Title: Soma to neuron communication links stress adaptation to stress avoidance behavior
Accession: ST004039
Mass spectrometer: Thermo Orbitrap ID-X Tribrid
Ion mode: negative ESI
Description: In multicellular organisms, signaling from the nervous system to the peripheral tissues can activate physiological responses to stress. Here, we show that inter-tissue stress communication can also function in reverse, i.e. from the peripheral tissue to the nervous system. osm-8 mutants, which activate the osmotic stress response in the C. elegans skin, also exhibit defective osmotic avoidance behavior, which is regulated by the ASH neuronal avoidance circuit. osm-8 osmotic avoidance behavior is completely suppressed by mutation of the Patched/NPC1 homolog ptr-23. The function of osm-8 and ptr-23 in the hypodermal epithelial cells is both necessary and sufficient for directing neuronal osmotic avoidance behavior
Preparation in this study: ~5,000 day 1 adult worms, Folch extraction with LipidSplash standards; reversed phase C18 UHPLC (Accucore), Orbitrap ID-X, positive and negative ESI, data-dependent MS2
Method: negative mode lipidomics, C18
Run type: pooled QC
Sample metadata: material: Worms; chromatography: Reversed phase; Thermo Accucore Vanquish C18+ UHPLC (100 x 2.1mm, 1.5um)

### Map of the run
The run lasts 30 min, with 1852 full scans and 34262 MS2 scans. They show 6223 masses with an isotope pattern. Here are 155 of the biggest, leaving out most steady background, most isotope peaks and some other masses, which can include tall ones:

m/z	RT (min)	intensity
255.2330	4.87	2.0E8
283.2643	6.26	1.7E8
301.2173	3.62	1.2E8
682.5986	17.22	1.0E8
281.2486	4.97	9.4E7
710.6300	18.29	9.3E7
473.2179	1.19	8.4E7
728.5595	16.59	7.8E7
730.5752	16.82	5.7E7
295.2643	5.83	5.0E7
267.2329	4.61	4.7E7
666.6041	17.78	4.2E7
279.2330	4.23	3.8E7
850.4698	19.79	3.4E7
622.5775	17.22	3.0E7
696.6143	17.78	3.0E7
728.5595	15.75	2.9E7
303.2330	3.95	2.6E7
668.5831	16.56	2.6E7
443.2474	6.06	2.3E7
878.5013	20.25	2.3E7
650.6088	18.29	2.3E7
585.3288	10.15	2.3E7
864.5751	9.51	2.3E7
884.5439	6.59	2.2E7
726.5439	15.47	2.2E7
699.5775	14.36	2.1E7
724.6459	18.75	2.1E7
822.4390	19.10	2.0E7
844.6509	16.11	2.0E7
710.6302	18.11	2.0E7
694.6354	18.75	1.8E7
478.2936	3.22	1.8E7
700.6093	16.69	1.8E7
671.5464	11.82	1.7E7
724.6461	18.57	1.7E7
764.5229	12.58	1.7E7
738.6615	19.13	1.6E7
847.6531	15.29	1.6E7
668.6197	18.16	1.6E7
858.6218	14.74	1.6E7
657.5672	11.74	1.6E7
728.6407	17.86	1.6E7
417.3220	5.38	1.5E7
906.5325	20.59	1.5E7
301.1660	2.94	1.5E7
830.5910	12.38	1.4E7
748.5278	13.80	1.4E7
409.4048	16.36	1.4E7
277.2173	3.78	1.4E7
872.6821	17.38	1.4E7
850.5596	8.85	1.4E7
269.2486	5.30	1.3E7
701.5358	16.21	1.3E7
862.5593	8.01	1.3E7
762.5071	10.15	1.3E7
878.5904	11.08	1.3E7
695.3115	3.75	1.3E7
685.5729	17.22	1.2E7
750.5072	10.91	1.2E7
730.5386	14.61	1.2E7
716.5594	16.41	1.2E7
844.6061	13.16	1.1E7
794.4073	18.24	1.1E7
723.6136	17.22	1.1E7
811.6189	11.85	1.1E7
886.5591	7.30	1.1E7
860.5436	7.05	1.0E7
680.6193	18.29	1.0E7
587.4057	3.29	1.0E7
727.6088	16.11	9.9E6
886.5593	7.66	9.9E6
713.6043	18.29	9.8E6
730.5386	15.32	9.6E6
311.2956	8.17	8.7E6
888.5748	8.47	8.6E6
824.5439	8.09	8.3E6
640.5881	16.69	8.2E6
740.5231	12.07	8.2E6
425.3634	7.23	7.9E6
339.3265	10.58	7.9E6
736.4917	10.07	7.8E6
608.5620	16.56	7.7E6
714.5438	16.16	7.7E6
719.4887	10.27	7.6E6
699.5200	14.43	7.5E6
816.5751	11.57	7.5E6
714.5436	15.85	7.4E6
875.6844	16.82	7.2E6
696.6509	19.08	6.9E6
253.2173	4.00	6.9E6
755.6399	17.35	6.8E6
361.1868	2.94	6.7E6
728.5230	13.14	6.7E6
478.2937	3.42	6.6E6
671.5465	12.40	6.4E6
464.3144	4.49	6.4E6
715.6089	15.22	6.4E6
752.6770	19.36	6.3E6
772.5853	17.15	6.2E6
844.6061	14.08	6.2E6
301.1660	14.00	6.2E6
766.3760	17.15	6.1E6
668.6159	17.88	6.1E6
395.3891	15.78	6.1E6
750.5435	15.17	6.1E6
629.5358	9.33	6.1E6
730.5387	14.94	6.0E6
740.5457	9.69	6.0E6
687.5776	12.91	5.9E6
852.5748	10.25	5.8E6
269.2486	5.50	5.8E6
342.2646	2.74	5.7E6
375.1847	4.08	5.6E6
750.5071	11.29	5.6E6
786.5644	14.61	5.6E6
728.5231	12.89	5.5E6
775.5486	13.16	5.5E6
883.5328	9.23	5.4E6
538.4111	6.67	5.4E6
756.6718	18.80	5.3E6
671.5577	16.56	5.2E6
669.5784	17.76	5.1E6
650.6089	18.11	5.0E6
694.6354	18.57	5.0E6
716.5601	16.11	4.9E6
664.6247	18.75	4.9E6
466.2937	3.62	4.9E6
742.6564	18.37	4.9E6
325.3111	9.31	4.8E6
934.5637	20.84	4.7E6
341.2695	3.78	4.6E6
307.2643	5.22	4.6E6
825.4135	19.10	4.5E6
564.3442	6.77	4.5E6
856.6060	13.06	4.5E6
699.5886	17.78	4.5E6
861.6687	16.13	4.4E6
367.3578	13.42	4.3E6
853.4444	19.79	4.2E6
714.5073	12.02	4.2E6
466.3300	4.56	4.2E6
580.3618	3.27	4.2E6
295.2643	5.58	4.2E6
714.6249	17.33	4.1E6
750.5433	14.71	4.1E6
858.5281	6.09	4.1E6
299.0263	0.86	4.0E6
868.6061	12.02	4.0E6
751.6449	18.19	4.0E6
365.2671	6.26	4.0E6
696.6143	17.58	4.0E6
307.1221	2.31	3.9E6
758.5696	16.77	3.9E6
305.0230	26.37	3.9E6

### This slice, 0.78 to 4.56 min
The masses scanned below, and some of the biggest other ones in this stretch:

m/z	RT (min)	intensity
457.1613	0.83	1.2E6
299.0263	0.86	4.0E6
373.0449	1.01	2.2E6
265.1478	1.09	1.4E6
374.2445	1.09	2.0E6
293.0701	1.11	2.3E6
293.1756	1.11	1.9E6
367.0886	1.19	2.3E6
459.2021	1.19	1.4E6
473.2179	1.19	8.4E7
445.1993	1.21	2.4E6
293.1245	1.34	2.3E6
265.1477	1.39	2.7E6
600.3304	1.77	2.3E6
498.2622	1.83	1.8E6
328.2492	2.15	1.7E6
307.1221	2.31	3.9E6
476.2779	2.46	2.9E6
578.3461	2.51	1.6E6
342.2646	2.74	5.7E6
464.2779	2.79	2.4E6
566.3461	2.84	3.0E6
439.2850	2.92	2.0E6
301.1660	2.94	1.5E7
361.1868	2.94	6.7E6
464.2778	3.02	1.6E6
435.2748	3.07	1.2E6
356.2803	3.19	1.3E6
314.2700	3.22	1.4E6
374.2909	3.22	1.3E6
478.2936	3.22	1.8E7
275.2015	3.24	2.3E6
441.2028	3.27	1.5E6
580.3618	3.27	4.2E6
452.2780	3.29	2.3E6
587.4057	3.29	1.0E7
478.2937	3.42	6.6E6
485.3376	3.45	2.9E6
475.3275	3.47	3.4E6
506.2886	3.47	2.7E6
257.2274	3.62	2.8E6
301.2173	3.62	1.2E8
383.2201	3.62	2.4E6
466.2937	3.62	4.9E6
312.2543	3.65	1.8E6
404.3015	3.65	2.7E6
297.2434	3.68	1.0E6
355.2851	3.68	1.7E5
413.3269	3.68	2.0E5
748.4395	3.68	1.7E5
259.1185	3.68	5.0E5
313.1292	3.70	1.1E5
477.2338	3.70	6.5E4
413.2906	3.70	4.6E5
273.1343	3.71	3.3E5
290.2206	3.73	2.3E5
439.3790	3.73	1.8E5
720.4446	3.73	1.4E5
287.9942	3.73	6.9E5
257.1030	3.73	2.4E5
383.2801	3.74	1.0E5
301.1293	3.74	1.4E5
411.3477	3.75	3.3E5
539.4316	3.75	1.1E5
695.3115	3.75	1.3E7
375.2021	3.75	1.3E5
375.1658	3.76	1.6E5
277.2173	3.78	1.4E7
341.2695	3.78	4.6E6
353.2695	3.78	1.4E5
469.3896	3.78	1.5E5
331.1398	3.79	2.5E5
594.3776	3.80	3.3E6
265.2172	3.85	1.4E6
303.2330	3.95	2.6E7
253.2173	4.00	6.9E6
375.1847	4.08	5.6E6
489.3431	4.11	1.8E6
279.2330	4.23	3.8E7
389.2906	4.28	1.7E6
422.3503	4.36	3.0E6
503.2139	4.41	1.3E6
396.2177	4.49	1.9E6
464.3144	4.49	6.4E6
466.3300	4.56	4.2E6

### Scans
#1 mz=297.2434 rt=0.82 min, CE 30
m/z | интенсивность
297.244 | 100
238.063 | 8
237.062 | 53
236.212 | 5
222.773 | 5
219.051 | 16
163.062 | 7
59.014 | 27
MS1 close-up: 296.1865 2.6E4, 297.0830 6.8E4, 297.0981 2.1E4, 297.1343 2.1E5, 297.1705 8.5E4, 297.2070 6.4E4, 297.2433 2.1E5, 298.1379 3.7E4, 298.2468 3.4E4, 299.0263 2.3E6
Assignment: The ion is C18H33O3-. This scan alone may not settle the call. The spectrum may be mixed.

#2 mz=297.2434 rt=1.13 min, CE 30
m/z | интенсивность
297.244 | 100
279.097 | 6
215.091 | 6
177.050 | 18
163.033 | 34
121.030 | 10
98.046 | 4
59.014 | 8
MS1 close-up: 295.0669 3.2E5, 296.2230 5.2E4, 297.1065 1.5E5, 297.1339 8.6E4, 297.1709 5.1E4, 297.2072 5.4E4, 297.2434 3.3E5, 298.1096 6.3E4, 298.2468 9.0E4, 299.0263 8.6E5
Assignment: The ion is C18H33O3-. This scan alone may not settle the call. The spectrum may be mixed.

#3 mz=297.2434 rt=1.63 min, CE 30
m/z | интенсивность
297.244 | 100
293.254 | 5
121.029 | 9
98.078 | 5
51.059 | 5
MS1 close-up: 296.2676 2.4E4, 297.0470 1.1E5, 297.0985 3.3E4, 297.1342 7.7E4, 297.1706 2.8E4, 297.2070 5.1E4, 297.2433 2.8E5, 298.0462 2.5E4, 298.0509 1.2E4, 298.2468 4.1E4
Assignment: The ion is C18H33O3-. This scan alone may not settle the call. The spectrum may be mixed.

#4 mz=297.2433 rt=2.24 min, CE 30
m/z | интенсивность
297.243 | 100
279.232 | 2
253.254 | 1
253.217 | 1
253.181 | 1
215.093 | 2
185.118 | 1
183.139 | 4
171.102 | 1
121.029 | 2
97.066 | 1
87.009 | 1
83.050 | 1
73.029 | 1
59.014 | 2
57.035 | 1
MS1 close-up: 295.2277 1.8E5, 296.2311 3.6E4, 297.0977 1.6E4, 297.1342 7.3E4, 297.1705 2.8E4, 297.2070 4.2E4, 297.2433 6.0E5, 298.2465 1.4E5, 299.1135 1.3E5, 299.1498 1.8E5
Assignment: The ion is C18H33O3-. Confidence 0.99.
Peak assignments: 57.035: C3H5O-; 59.014: C2H3O2-; 73.029: C3H5O2-; 83.050: C5H7O-; 87.009: C3H3O3-; 97.066: C6H9O-; 171.102: C9H15O3-; 183.139: C11H19O2-; 185.118: C10H17O3-; 253.181: C15H25O3- loss of C3H8; 253.217: C16H29O2- loss of C2H4O; 253.254: C17H33O- loss of CO2; 279.232: C18H31O2- loss of H2O; 297.243: precursor

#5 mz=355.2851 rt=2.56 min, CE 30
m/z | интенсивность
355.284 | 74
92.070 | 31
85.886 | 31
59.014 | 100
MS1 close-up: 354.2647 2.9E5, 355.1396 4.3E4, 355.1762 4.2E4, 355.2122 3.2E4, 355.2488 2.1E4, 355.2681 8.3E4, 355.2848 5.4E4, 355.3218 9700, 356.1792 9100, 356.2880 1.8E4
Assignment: The ion is C21H39O4-. Confidence 0.97.
Peak assignments: 59.014: C2H3O2-; 355.284: precursor

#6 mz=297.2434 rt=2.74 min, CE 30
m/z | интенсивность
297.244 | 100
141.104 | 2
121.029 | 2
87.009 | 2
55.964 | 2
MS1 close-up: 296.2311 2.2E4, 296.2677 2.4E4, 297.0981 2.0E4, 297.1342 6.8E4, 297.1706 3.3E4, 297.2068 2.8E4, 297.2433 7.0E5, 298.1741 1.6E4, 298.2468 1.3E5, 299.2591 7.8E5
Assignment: Best ion formula, uncertain: C18H33O3-. This scan alone may not settle the call.

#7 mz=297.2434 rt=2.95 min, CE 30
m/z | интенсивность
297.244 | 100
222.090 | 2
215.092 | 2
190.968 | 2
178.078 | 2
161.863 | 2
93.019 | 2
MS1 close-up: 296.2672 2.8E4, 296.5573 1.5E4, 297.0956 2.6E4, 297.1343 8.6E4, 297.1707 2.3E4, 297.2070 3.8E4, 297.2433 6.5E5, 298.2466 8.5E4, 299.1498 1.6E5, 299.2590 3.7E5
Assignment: Best ion formula, uncertain: C18H33O3-.

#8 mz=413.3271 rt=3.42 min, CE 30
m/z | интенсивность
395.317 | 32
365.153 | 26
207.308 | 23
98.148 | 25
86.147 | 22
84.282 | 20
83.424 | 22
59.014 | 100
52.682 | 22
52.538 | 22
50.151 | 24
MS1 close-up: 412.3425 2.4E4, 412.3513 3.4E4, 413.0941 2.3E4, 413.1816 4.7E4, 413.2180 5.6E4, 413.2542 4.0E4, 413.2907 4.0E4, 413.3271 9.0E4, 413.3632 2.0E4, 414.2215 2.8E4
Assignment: The ion is C24H45O5-. Much of the strong signal is not assigned to this ion. The spectrum may be mixed.

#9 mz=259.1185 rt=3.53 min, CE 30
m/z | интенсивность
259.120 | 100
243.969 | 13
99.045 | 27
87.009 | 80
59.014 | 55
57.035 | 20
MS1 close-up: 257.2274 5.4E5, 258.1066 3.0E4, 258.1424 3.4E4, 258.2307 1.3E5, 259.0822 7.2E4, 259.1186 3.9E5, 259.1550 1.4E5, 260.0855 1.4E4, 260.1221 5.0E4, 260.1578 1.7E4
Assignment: The ion is C12H19O6-. Confidence 0.99.
Peak assignments: 57.035: C3H5O-; 59.014: C2H3O2-; 87.009: C3H3O3-; 99.045: C5H7O2-; 259.120: precursor

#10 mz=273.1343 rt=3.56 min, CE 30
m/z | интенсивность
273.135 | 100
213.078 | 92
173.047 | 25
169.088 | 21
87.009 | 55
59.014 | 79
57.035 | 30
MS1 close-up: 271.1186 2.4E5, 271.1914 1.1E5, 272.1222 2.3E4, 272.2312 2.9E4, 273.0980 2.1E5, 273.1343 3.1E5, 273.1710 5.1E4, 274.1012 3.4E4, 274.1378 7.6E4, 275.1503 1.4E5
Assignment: The ion is C13H21O6-. Confidence 1.00.
Peak assignments: 57.035: C3H5O-; 59.014: C2H3O2-; 87.009: C3H3O3-; 213.078: C10H13O5- loss of C3H8O; 273.135: precursor

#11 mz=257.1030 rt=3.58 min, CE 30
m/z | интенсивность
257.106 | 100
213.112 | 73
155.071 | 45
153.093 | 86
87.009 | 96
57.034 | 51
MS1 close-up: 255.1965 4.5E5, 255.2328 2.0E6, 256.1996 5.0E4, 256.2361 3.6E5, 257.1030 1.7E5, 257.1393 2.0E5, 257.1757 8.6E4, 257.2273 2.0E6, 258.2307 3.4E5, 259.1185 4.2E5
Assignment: The ion is C12H17O6-. Confidence 0.99.
Peak assignments: 57.034: C3H5O-; 87.009: C3H3O3-; 153.093: C9H13O2-; 155.071: C8H11O3-; 213.112: C11H17O4- loss of CO2

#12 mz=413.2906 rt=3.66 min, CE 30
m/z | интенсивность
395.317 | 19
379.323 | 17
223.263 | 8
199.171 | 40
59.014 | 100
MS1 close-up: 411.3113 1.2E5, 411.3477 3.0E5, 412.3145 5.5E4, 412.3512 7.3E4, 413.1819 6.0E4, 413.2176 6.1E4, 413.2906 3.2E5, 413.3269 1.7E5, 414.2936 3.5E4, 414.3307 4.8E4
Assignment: Best ion formula, uncertain: C23H41O6-. This scan alone may not settle the call. Confidence 0.88.
Peak assignments: 59.014: C2H3O2-; 199.171: C12H23O2-

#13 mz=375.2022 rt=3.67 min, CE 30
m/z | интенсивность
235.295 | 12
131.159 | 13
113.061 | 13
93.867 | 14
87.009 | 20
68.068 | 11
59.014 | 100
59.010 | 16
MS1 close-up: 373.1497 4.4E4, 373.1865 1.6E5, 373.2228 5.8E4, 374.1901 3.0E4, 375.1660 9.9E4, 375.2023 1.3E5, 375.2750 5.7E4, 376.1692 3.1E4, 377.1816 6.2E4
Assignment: The ion is C18H31O8-. This scan alone may not settle the call. Confidence 0.93. The spectrum may be mixed.
Peak assignments: 59.014: C2H3O2-; 87.009: C3H3O3-; 113.061: C6H9O2-

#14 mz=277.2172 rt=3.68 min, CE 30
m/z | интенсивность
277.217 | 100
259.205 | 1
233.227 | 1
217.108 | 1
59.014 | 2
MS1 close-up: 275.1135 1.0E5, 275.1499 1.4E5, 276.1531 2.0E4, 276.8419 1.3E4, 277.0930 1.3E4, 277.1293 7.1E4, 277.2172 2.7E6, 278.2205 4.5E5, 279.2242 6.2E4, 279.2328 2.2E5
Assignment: A weak lead: FA 18:3, C18H30O2, [M-H]-. Confidence 0.51.
Peak assignments: 59.014: C2H3O2-; 233.227: C17H29- loss of CO2; 277.217: precursor

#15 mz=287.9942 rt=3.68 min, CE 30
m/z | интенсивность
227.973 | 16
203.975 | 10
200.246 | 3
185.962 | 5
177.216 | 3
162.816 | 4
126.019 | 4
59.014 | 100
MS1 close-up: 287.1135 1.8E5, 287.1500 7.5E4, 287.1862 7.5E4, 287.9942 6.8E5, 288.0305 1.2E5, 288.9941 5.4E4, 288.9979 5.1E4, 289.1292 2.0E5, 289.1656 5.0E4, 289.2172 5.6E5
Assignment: Losses from the precursor: C2H4O2 to 227.973. Tentative formulas, best first: C8H8N3O5P2- 0.60. The first would be C8H9N3O5P2 as [M-H]-. Under C8H8N3O5P2-: assigned ions: 227.973 C6H4N3O3P2-, 59.014 C2H3O2-. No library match.

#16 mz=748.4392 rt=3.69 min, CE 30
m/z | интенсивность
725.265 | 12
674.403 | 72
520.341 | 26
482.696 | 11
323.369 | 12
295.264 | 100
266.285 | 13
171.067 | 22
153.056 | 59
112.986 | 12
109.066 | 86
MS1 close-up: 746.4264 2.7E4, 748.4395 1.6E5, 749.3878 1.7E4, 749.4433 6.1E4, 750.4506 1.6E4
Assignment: Best ion formula, uncertain: C37H67NO12P-. Confidence 0.62.
Peak assignments: 109.066: C7H9O-; 153.056: C8H9O3-; 171.067: C8H11O4-; 266.285: C18H36N-; 295.264: C19H35O2-; 520.341: C26H51NO7P-; 674.403: C34H61NO10P- loss of C3H6O2

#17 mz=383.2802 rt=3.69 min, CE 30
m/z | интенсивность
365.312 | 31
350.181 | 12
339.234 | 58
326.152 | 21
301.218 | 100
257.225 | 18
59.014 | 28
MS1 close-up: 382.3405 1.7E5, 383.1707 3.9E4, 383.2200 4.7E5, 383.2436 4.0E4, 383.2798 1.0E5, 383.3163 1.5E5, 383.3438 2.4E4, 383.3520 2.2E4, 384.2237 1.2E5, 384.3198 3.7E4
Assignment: Best ion formula, uncertain: C22H39O5-. This scan alone may not settle the call. The spectrum may be mixed.

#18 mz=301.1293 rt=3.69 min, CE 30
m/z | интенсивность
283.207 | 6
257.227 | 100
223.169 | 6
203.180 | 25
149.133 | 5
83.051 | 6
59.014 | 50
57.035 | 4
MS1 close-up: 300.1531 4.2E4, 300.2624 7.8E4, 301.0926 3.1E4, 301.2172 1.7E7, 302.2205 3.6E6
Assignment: Best ion formula, uncertain: C14H21O7-. This scan alone may not settle the call. The spectrum may be mixed.

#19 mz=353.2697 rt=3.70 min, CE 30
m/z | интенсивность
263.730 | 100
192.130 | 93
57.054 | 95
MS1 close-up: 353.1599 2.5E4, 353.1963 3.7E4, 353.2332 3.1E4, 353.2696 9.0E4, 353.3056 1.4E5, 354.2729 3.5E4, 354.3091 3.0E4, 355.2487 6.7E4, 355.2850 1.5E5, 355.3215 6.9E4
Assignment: Best ion formula, uncertain: C21H37O4-. This scan alone may not settle the call. The spectrum may be mixed.

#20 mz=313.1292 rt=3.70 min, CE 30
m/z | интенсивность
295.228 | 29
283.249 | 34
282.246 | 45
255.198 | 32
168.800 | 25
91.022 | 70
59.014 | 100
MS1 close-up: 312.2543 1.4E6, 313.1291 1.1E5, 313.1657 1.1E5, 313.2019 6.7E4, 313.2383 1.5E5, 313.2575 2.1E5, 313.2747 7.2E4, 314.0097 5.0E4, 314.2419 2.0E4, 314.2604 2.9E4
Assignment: Best ion formula, uncertain: C15H21O7-. This scan alone may not settle the call. The spectrum may be mixed.

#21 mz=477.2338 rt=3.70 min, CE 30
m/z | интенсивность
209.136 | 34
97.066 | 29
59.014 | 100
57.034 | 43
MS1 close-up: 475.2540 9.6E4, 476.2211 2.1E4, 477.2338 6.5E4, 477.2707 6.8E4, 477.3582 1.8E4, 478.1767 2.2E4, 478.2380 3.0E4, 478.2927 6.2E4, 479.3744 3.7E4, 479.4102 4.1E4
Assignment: Best ion formula, uncertain: C22H37O11-. Confidence 0.65. The spectrum may be mixed.
Peak assignments: 57.034: C3H5O-; 59.014: C2H3O2-; 97.066: C6H9O-

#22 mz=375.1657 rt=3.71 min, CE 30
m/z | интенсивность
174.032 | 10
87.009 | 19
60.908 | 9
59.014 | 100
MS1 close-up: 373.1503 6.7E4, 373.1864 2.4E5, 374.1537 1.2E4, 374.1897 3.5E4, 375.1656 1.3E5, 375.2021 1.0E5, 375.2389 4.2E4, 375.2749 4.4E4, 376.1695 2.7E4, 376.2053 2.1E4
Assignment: Best ion formula, uncertain: C17H27O9-. Confidence 0.90. The spectrum may be mixed.
Peak assignments: 59.014: C2H3O2-; 87.009: C3H3O3-

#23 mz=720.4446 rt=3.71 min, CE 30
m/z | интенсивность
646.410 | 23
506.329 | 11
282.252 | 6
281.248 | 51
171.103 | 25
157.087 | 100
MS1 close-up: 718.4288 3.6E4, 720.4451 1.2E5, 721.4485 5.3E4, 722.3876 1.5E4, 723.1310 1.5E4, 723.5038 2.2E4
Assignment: A weak lead: PC 26:2;O, C34H64NO9P, [M+CH3COO]-. Confidence 0.53.
Peak assignments: 157.087: C8H13O3-; 171.103: C9H15O3-; 281.248: C18H33O2-; 646.410: C33H61NO9P- loss of C3H6O2

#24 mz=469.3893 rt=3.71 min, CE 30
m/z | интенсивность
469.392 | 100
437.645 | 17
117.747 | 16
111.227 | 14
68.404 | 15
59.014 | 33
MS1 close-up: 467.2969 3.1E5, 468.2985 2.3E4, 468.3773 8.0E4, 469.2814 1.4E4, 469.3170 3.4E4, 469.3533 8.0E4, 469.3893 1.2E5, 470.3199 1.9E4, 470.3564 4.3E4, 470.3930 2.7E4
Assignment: Best ion formula, uncertain: C28H53O5-. This scan alone may not settle the call. The spectrum may be mixed.

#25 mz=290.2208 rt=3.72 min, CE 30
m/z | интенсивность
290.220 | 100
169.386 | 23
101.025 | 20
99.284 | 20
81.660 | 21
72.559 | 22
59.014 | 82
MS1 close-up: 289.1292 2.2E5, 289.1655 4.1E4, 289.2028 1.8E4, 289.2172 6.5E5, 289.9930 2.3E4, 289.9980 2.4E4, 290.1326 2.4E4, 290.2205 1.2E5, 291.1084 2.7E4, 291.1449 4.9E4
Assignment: Best ion formula, uncertain: C19H29O2-. The selected precursor is its M+1 isotope peak.

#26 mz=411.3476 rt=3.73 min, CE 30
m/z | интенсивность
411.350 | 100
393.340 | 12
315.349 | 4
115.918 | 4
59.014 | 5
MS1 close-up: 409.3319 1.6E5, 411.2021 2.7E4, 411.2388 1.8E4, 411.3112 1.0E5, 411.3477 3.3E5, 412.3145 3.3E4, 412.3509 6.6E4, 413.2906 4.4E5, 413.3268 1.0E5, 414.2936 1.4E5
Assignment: Best ion formula, uncertain: C25H47O4-.

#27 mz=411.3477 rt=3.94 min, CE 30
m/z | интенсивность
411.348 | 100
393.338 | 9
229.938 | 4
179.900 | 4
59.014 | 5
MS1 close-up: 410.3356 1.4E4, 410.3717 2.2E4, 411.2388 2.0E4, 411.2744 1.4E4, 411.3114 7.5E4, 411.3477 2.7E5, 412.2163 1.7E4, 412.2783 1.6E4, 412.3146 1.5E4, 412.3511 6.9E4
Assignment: The ion is C25H47O4-. Confidence 0.97.
Peak assignments: 59.014: C2H3O2-; 393.338: C25H45O3- loss of H2O; 411.348: precursor

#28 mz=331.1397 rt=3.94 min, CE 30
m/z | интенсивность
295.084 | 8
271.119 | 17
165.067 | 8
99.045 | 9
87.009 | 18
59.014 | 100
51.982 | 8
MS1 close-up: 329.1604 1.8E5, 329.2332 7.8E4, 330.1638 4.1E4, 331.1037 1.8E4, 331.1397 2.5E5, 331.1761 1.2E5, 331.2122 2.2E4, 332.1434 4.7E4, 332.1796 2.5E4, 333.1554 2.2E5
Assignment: The ion is C15H23O8-. Confidence 0.99.
Peak assignments: 59.014: C2H3O2-; 87.009: C3H3O3-; 99.045: C5H7O2-; 271.119: C13H19O6- loss of C2H4O2

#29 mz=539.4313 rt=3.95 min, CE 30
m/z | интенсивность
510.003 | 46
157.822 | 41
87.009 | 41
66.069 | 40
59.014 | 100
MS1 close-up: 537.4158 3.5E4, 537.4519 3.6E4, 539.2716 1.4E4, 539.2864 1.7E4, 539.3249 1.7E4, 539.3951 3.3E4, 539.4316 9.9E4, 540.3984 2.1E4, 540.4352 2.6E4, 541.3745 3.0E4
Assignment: Best ion formula, uncertain: C32H59O6-. This scan alone may not settle the call. Confidence 0.78.
Peak assignments: 59.014: C2H3O2-; 87.009: C3H3O3-

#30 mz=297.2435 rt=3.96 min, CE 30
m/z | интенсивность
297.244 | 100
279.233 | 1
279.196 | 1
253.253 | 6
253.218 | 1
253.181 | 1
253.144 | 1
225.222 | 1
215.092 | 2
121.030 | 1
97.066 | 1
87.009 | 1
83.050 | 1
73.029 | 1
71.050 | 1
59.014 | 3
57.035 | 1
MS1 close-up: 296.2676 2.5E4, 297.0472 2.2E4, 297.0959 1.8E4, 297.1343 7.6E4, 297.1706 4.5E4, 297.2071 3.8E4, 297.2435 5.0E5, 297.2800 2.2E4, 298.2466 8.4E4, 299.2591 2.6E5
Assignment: Ion C18H33O3-, likely [M-H]- of C18H34O3; structure open. Confidence 0.87.
Peak assignments: 57.035: C3H5O-; 59.014: C2H3O2-; 71.050: C4H7O-; 73.029: C3H5O2-; 83.050: C5H7O-; 87.009: C3H3O3-; 97.066: C6H9O-; 225.222: C15H29O- loss of C3H4O2; 253.181: C15H25O3- loss of C3H8; 253.218: C16H29O2- loss of C2H4O; 253.253: C17H33O- loss of CO2; 279.233: C18H31O2- loss of H2O; 297.244: precursor

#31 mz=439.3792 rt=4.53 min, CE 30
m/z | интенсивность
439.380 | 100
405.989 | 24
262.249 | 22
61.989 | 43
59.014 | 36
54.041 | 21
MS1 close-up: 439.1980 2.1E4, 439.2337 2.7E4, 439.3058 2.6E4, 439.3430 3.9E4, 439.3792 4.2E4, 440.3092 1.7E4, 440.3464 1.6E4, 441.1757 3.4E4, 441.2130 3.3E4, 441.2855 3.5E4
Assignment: The ion is C27H51O4-. This scan alone may not settle the call. The spectrum may be mixed.

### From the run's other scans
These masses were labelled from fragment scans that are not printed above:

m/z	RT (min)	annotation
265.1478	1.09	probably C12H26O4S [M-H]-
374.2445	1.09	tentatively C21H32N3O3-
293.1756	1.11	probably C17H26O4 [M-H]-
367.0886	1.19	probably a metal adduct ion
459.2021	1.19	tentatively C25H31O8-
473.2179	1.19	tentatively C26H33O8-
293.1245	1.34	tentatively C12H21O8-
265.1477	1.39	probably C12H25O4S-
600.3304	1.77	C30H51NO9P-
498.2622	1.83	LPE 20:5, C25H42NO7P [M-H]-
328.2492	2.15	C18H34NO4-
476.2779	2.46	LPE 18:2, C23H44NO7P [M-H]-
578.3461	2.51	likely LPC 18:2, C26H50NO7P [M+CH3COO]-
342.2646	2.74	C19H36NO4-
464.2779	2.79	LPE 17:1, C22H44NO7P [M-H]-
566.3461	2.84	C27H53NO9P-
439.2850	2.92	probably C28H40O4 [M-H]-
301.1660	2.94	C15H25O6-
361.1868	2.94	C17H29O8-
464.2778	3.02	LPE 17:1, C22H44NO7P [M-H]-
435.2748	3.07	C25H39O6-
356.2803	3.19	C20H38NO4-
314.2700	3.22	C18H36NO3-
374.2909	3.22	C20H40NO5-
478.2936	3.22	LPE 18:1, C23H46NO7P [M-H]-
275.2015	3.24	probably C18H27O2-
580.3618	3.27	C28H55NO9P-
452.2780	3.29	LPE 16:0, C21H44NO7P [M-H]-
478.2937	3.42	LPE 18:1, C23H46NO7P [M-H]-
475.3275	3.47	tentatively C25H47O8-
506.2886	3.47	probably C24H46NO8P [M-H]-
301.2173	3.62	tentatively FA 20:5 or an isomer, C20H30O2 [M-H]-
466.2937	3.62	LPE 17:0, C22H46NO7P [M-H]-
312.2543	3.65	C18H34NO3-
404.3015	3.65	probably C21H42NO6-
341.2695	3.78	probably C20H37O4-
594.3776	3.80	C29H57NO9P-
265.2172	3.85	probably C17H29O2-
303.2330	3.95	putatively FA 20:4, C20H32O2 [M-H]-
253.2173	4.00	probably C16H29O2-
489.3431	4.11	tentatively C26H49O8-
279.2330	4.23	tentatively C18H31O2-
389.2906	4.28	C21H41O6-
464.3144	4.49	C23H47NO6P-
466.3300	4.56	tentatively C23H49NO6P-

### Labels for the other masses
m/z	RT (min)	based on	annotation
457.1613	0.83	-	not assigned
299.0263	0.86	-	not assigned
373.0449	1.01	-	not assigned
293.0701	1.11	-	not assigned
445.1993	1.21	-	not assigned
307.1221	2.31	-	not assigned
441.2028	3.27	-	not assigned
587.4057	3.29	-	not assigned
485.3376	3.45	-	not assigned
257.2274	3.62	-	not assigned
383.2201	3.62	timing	probably [M-H+CH3COONa]- of the molecule that gives 301.2173 (tentatively FA 20:5 or an isomer)
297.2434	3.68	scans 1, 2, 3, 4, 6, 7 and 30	probably C18H34O3 [M-H]-
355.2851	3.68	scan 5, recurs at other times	C21H39O4- (perhaps background, or a peak's tail)
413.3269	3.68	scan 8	probably C24H45O5- (the spectrum may be mixed)
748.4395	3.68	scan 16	tentatively C37H67NO12P-
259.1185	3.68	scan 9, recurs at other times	C12H19O6- (perhaps background, or a peak's tail)
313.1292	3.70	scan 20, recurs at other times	tentatively C15H21O7- (the spectrum may be mixed) (perhaps background, or a peak's tail)
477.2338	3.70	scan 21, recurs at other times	tentatively C22H37O11- (the spectrum may be mixed) (perhaps background, or a peak's tail)
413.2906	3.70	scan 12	tentatively C23H41O6-
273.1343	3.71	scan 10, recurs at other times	C13H21O6- (perhaps background, or a peak's tail)
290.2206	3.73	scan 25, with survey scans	probably an isotope peak of 289.2172
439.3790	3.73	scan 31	probably C27H51O4- (the spectrum may be mixed)
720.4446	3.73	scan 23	tentatively PC 26:2;O, C34H64NO9P [M+CH3COO]-
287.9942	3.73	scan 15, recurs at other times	not assigned (perhaps background, or a peak's tail)
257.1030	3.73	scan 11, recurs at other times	C12H17O6- (perhaps background, or a peak's tail)
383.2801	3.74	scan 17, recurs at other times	tentatively C22H39O5- (the spectrum may be mixed) (perhaps background, or a peak's tail)
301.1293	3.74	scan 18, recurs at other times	tentatively C14H21O7- (the spectrum may be mixed) (perhaps background, or a peak's tail)
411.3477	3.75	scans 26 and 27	tentatively C25H47O4-
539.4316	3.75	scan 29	tentatively C32H59O6-
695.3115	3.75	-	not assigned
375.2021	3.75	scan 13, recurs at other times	probably C18H31O8- (the spectrum may be mixed) (perhaps background, or a peak's tail)
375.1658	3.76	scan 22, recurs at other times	tentatively C17H27O9- (the spectrum may be mixed) (perhaps background, or a peak's tail)
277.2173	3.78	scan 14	tentatively FA 18:3, C18H30O2 [M-H]-
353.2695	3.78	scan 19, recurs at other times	tentatively C21H37O4- (the spectrum may be mixed) (perhaps background, or a peak's tail)
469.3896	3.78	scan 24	tentatively C28H53O5- (the spectrum may be mixed)
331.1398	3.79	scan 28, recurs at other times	C15H23O8- (perhaps background, or a peak's tail)
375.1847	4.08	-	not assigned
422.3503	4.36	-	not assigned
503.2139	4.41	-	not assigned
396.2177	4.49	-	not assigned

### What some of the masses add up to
- At 3.62 min, 2 masses probably come from one molecule, tentatively FA 20:5 or an isomer (C20H30O2): 301.2173 [M-H]- and 383.2201 [M-H+CH3COONa]-.